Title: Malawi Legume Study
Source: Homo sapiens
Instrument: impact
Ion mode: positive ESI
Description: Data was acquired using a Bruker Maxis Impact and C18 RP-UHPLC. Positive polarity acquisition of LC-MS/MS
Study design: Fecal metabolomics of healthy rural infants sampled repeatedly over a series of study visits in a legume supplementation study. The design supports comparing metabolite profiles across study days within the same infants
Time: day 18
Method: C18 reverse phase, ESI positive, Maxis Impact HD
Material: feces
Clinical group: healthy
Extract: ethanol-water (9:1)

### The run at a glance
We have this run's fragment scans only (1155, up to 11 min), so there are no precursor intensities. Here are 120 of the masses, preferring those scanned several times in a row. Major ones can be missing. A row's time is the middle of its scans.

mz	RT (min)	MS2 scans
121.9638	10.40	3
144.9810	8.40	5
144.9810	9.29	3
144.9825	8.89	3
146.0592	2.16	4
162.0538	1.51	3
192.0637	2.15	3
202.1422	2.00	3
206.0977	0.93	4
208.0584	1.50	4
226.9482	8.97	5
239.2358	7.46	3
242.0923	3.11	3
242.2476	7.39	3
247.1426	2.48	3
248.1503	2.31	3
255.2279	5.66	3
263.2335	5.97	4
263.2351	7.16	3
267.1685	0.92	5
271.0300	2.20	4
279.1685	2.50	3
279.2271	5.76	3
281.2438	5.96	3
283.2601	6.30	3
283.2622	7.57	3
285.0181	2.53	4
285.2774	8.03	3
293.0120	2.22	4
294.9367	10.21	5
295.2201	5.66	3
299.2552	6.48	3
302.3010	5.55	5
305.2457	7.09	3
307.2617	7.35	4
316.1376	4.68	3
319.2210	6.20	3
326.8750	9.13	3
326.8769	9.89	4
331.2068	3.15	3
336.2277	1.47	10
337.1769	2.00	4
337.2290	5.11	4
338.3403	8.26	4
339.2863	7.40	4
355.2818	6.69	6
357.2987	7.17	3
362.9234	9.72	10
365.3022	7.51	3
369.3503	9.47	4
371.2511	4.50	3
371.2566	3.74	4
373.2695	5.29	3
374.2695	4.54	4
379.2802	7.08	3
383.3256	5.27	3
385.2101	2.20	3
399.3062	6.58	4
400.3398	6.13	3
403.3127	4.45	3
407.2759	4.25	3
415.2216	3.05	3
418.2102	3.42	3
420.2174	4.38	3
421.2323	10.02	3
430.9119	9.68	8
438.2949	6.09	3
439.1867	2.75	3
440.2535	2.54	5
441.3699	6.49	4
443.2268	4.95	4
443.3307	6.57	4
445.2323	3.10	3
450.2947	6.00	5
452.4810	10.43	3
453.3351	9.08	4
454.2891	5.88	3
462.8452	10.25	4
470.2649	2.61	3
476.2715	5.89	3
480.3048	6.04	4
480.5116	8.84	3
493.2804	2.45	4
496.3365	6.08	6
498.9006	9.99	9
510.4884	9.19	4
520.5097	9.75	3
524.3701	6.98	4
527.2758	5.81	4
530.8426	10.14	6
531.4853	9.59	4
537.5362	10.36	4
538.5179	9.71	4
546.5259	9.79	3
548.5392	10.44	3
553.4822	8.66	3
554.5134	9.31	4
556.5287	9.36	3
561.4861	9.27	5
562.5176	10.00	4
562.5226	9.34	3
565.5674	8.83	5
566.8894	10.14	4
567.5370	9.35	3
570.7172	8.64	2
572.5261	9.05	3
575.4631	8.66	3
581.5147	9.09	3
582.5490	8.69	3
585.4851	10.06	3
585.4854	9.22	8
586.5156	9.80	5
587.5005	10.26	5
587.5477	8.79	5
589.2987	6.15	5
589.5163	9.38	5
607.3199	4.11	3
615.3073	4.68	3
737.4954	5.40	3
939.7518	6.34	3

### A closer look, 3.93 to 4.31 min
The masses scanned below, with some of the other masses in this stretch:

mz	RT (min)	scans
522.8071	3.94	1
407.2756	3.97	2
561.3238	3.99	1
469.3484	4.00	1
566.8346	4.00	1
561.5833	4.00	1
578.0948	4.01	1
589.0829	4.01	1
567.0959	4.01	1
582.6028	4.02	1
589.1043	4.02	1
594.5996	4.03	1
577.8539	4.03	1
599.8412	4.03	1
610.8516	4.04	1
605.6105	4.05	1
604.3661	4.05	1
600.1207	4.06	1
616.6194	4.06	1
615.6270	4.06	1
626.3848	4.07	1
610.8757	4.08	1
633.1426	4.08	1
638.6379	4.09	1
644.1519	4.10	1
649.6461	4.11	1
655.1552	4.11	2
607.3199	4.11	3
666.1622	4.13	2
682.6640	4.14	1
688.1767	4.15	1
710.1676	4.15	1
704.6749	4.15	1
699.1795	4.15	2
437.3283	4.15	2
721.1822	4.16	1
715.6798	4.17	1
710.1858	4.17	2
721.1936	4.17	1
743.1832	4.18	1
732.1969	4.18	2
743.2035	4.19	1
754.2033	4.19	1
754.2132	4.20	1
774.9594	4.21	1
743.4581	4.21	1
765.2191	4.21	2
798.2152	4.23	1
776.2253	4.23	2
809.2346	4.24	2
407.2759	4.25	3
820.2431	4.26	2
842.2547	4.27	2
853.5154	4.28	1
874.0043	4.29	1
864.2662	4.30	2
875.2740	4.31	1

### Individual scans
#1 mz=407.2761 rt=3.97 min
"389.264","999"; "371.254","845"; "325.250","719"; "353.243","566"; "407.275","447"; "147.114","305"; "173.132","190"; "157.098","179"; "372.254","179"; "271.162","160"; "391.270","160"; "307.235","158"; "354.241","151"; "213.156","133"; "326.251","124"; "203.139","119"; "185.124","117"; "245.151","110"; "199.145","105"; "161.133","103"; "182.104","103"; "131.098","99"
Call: The ion is C24H39O5+. This scan alone may not settle the call.

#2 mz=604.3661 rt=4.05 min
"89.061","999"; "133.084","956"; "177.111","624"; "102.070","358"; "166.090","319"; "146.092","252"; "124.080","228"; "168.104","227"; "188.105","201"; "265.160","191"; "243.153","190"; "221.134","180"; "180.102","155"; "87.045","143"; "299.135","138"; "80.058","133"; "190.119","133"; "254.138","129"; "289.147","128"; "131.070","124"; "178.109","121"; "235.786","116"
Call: Ion formula probably C30H54NO11+. This scan alone may not settle the call. Much of the strong signal is not assigned to this ion.

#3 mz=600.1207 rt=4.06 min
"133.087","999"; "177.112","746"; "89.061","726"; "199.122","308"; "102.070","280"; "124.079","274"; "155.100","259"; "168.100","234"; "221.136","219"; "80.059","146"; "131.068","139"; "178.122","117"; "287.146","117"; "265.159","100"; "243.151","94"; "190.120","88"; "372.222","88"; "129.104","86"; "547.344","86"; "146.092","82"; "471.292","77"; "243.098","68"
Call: Formula: undetermined. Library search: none.

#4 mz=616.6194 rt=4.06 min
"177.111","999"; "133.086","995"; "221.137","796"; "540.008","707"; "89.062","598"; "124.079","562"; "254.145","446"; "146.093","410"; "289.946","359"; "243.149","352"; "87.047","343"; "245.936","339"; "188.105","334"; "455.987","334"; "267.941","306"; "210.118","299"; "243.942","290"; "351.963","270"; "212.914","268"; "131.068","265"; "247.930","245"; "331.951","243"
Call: Likely inorganic or metal-containing ion. This scan alone may not settle the call. Confidence 0.68.

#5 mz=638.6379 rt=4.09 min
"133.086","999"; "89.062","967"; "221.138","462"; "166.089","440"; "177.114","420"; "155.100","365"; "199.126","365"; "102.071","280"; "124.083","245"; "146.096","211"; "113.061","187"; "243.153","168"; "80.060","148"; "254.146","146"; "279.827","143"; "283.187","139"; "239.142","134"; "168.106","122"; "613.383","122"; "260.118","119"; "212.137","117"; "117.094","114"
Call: Low-mass fragments fit 146.096 C10H12N+, 113.061 C6H9O2+. Formula: undetermined. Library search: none.

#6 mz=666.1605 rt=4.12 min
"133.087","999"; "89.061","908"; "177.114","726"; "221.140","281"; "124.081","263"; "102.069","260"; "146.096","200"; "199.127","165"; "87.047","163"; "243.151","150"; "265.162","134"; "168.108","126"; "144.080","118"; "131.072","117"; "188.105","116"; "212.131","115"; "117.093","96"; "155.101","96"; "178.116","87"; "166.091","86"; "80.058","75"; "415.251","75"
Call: Low-mass fragments fit 146.096 C10H12N+, 144.080 C10H10N+. Formula: undetermined. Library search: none.

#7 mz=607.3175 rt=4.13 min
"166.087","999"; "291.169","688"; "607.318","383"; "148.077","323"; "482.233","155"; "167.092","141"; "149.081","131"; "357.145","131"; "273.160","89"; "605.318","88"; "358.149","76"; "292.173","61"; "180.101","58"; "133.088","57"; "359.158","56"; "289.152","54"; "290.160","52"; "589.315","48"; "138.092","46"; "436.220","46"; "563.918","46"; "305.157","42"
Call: Ion formula probably C33H43N4O7+. Confidence 0.88. Likely class: Tetrapyrroles and derivatives.
Assigned peaks:
  138.092 C8H12NO+
  166.087 C9H12NO2+
  180.101 C10H14NO2+
  273.160 C16H21N2O2+
  289.152 C16H21N2O3+
  290.160 C13H24NO6+
  291.169 C16H23N2O3+
  305.157 C14H25O7+
  359.158 C19H23N2O5+
  436.220 C25H30N3O4+
  482.233 C31H32NO4+
  607.318 precursor

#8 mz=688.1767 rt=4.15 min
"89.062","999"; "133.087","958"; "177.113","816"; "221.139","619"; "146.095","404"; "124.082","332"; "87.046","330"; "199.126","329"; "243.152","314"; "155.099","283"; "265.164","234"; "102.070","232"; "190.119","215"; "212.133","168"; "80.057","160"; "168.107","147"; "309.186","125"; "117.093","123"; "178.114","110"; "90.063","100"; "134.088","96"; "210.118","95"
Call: Formula: undetermined. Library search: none.

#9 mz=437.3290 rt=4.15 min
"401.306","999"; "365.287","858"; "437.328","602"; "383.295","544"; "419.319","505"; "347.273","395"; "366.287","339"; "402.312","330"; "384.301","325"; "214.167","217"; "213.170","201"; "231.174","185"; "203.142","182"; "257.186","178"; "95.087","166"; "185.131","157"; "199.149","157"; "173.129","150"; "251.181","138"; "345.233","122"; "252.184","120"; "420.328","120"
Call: Ion formula probably C26H45O5+. This scan alone may not settle the call.

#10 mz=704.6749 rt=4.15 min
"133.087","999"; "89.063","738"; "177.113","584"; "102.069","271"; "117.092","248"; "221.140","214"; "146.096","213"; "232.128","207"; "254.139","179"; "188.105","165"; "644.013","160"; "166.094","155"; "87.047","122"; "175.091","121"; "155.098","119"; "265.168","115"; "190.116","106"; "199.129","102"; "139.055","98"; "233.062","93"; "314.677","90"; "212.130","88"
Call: Low-mass fragments fit 146.096 C10H12N+, 117.092 C6H13O2+. Formula: undetermined. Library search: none.

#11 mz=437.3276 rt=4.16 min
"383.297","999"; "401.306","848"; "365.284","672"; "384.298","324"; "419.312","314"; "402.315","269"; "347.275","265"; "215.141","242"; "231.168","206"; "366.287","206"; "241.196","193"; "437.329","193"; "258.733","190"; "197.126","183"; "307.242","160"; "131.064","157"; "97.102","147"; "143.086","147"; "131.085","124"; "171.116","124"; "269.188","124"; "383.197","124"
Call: Ion formula probably C26H45O5+.

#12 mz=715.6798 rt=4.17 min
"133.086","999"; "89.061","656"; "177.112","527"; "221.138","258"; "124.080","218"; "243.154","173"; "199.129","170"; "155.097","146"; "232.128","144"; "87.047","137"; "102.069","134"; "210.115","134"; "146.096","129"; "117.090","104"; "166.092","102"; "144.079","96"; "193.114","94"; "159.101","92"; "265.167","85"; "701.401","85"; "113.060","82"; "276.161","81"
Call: Low-mass fragments fit 146.096 C10H12N+, 133.086 C6H13O3+. Possible markers: 133.086 (polyethylene glycol unit). Formula: undetermined. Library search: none.

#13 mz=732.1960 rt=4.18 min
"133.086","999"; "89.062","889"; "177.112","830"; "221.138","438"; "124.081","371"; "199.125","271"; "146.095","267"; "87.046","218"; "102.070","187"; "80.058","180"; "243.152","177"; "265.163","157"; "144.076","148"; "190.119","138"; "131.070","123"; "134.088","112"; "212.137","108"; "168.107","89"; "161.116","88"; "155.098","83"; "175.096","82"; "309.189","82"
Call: Ion formula probably C37H34NO15+. This scan alone may not settle the call.

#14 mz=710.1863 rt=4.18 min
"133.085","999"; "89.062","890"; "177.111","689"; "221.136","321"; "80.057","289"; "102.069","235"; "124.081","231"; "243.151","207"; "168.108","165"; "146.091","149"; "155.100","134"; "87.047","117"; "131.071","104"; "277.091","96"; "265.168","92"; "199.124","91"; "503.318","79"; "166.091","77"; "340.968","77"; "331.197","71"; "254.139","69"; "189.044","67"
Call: Low-mass fragments fit 131.071 C6H11O3+. Formula: undetermined. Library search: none.

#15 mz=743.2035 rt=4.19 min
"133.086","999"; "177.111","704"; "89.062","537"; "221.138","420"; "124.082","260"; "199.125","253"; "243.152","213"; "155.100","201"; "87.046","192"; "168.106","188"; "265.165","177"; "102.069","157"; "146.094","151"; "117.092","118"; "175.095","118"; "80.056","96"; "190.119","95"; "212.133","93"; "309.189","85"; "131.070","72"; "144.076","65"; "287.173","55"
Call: Low-mass fragments fit 133.086 C6H13O3+, 117.092 C6H13O2+. Possible markers: 133.086 (polyethylene glycol unit). Formula: undetermined. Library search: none.

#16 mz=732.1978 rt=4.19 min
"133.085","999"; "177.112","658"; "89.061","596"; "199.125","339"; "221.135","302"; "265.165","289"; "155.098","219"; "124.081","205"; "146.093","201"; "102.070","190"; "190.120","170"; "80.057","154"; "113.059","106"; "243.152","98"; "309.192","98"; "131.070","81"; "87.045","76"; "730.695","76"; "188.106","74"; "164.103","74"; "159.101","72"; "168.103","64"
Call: Ion formula probably C37H34NO15+. This scan alone may not settle the call.

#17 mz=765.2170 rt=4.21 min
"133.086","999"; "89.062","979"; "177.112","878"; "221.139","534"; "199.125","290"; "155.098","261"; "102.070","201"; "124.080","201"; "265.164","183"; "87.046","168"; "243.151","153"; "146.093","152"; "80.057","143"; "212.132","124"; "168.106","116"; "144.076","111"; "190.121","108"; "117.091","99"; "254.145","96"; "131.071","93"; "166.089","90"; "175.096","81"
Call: Low-mass fragments fit 117.091 C6H13O2+. Formula: undetermined. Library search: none.

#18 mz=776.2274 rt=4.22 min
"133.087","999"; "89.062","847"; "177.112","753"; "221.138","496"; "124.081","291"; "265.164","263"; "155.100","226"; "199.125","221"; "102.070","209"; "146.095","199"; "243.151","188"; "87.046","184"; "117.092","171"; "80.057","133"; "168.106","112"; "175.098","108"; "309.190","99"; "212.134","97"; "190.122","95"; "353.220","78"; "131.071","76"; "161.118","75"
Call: Ion formula probably C32H42NO21+. This scan alone may not settle the call. Confidence 0.70.
Assigned peaks:
  117.092 C6H13O2+
  131.071 C6H11O3+
  133.087 C6H13O3+
  177.112 C8H17O4+
  190.122 C12H16NO+
  221.138 C10H21O5+
  265.164 C12H25O6+
  309.190 C14H29O7+

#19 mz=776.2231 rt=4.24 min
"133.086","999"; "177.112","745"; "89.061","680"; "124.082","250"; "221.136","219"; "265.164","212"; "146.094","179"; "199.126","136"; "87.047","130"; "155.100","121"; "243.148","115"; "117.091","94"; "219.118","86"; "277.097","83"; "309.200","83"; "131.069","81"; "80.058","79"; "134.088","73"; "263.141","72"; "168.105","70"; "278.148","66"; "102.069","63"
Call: Ion formula probably C32H42NO21+. This scan alone may not settle the call. Confidence 0.76.
Assigned peaks:
  117.091 C6H13O2+
  133.086 C6H13O3+
  177.112 C8H17O4+
  221.136 C10H21O5+
  263.141 C19H19O+
  265.164 C12H25O6+

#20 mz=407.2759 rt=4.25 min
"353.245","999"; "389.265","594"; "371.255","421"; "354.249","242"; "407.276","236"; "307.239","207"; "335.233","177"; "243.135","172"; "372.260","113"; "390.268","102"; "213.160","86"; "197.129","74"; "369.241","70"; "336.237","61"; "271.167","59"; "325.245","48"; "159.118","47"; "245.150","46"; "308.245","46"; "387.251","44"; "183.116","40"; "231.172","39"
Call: The ion is C24H39O5+. Confidence 0.95. Likely class: Steroids and steroid derivatives. This scan alone may not settle the call.
Chance of each structure for C24H38O5 [M+H]+:
  3-alpha-7-beta-12-keto, CC(CCC(=O)O)C1CCC2C3C(O)CC4CC(O)CCC4(C)C3CC(=O)C12C 0.06
  7-Ketodeoxycholic acid, CC(CCC(=O)O)C1CCC2C3C(=O)CC4CC(O)CCC4(C)C3CC(O)C12C 0.03
  3alpha,12beta-Dihydroxy-11-oxo-5beta-cholan-24-oic Acid, CC(CCC(=O)O)C1CCC2C3CCC4CC(O)CCC4(C)C3C(=O)C(O)C12C 0.03
  other 0.88
Assigned peaks:
  307.239 C23H31+
  353.245 C24H33O2+ (loss of 3 H2O)
  371.255 C24H35O3+ (loss of 2 H2O)
  389.265 C24H37O4+ (loss of H2O)
  407.276 precursor

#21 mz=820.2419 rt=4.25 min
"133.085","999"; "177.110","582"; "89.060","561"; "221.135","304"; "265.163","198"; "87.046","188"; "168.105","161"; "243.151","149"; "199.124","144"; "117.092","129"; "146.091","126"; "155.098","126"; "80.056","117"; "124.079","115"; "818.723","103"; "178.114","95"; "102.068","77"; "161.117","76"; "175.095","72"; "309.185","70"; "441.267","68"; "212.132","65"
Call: Low-mass fragments fit 146.091 C5H12N3O2+, 117.092 C6H13O2+, 89.060 C4H9O2+. Possible markers: 89.060 (polyethylene glycol unit). Formula: undetermined. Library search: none.

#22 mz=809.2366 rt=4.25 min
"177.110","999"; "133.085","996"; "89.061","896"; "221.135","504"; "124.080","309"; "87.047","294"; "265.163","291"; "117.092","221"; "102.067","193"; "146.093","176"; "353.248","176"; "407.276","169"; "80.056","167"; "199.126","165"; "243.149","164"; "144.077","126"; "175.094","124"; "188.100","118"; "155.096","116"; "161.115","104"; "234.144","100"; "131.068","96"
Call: Low-mass fragments fit 117.092 C6H13O2+. Formula: undetermined. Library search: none.

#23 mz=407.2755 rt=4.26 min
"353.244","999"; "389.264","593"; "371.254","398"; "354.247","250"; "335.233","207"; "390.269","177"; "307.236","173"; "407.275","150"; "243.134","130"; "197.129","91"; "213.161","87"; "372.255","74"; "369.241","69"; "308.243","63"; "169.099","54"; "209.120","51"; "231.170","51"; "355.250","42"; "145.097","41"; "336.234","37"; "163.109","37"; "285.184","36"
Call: Neutral losses: H2O to 389.264, 2 H2O to 371.254, 3 H2O to 353.244. Tentative formulas, best first: C19H39N2O7+, score 0.66; C22H40NaO5+, score 0.08. If right, neutral C19H38N2O7, [M+H]+. Under C19H39N2O7+: assigned product ions: 389.264 C19H37N2O6+, 371.254 C19H35N2O5+, 353.244 C19H33N2O4+, 335.233 C19H31N2O3+, 307.236 C18H31N2O2+, 231.170 C11H23N2O3+, 197.129 C10H17N2O2+, 145.097 C6H13N2O2+. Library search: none.

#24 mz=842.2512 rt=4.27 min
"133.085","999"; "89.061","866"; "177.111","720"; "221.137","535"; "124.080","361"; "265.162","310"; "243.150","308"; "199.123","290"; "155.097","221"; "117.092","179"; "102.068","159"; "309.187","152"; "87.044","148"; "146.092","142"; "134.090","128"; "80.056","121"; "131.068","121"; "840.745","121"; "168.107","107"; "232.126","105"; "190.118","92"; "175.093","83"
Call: Low-mass fragments fit 117.092 C6H13O2+, 89.061 C4H9O2+, 87.044 C4H7O2+. Possible markers: 89.061 (polyethylene glycol unit). Formula: undetermined. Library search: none.

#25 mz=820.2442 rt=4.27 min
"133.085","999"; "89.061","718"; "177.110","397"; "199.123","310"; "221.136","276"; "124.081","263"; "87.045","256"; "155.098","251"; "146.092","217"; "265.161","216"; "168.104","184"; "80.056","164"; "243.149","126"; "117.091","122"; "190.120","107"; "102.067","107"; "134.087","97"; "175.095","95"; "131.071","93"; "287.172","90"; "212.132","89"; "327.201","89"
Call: Low-mass fragments fit 131.071 C6H11O3+, 89.061 C4H9O2+. Possible markers: 89.061 (polyethylene glycol unit). Formula: undetermined. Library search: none.

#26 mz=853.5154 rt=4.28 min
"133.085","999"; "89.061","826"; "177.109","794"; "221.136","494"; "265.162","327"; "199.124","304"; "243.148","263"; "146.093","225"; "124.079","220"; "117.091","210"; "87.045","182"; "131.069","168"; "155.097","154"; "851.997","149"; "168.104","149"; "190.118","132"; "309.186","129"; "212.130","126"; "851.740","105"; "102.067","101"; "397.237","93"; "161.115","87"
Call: Low-mass fragments fit 89.061 C4H9O2+, 87.045 C4H7O2+. Possible markers: 89.061 (polyethylene glycol unit). Formula: undetermined. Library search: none.

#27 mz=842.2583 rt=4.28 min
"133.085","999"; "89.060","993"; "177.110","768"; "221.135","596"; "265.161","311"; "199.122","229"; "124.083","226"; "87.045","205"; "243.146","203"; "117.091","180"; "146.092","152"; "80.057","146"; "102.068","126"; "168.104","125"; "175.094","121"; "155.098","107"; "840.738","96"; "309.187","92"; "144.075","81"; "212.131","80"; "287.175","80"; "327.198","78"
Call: Low-mass fragments fit 144.075 C5H10N3O2+, 117.091 C6H13O2+, 89.060 C4H9O2+, 87.045 C4H7O2+. Possible markers: 89.060 (polyethylene glycol unit). Formula: undetermined. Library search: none.

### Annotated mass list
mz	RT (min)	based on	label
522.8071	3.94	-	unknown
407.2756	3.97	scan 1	probably C24H39O5+
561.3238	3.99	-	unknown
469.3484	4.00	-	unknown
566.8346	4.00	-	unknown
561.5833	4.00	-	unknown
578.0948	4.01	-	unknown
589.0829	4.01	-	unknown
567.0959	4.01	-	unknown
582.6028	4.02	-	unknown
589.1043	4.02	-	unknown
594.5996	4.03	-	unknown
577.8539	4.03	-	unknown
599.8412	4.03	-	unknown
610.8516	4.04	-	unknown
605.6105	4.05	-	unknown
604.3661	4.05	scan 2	tentatively C30H54NO11+ (the spectrum may be mixed)
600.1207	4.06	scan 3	unknown
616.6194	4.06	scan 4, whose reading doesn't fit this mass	unknown
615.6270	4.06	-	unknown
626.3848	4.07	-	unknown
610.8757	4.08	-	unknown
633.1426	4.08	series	likely a PEG-type polymer or detergent, one of a series 44.026 Da apart in neutral mass
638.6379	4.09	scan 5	unknown
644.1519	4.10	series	likely a PEG-type polymer or detergent, one of a series 44.026 Da apart in neutral mass
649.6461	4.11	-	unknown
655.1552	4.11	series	likely a PEG-type polymer or detergent, one of a series 44.026 Da apart in neutral mass
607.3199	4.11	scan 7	tentatively C33H43N4O7+
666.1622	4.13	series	likely a PEG-type polymer or detergent, one of a series 44.026 Da apart in neutral mass
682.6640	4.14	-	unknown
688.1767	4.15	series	likely a PEG-type polymer or detergent, one of a series 44.026 Da apart in neutral mass
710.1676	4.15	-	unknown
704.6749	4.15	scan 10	unknown
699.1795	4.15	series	likely a PEG-type polymer or detergent, one of a series 44.026 Da apart in neutral mass
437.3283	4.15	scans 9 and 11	tentatively C26H45O5+
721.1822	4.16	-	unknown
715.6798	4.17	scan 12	unknown
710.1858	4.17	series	likely a PEG-type polymer or detergent, one of a series 44.026 Da apart in neutral mass
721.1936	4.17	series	likely a PEG-type polymer or detergent, one of a series 44.026 Da apart in neutral mass
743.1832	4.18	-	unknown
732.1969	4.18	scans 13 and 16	tentatively C37H34NO15+, in a PEG-type series, so probably a contaminant
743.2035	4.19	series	likely a PEG-type polymer or detergent, one of a series 44.026 Da apart in neutral mass
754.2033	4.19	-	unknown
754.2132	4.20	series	likely a PEG-type polymer or detergent, one of a series 44.026 Da apart in neutral mass
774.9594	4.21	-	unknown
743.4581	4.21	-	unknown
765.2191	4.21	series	likely a PEG-type polymer or detergent, one of a series 44.026 Da apart in neutral mass
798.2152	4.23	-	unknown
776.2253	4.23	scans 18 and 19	tentatively C32H42NO21+, in a PEG-type series, so probably a contaminant
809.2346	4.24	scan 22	unknown
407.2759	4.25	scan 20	probably C24H39O5+
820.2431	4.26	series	likely a PEG-type polymer or detergent, one of a series 44.026 Da apart in neutral mass
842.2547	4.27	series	likely a PEG-type polymer or detergent, one of a series 44.026 Da apart in neutral mass
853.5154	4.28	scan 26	unknown
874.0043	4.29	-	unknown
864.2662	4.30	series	likely a PEG-type polymer or detergent, one of a series 44.026 Da apart in neutral mass
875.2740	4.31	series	likely a PEG-type polymer or detergent, one of a series 44.026 Da apart in neutral mass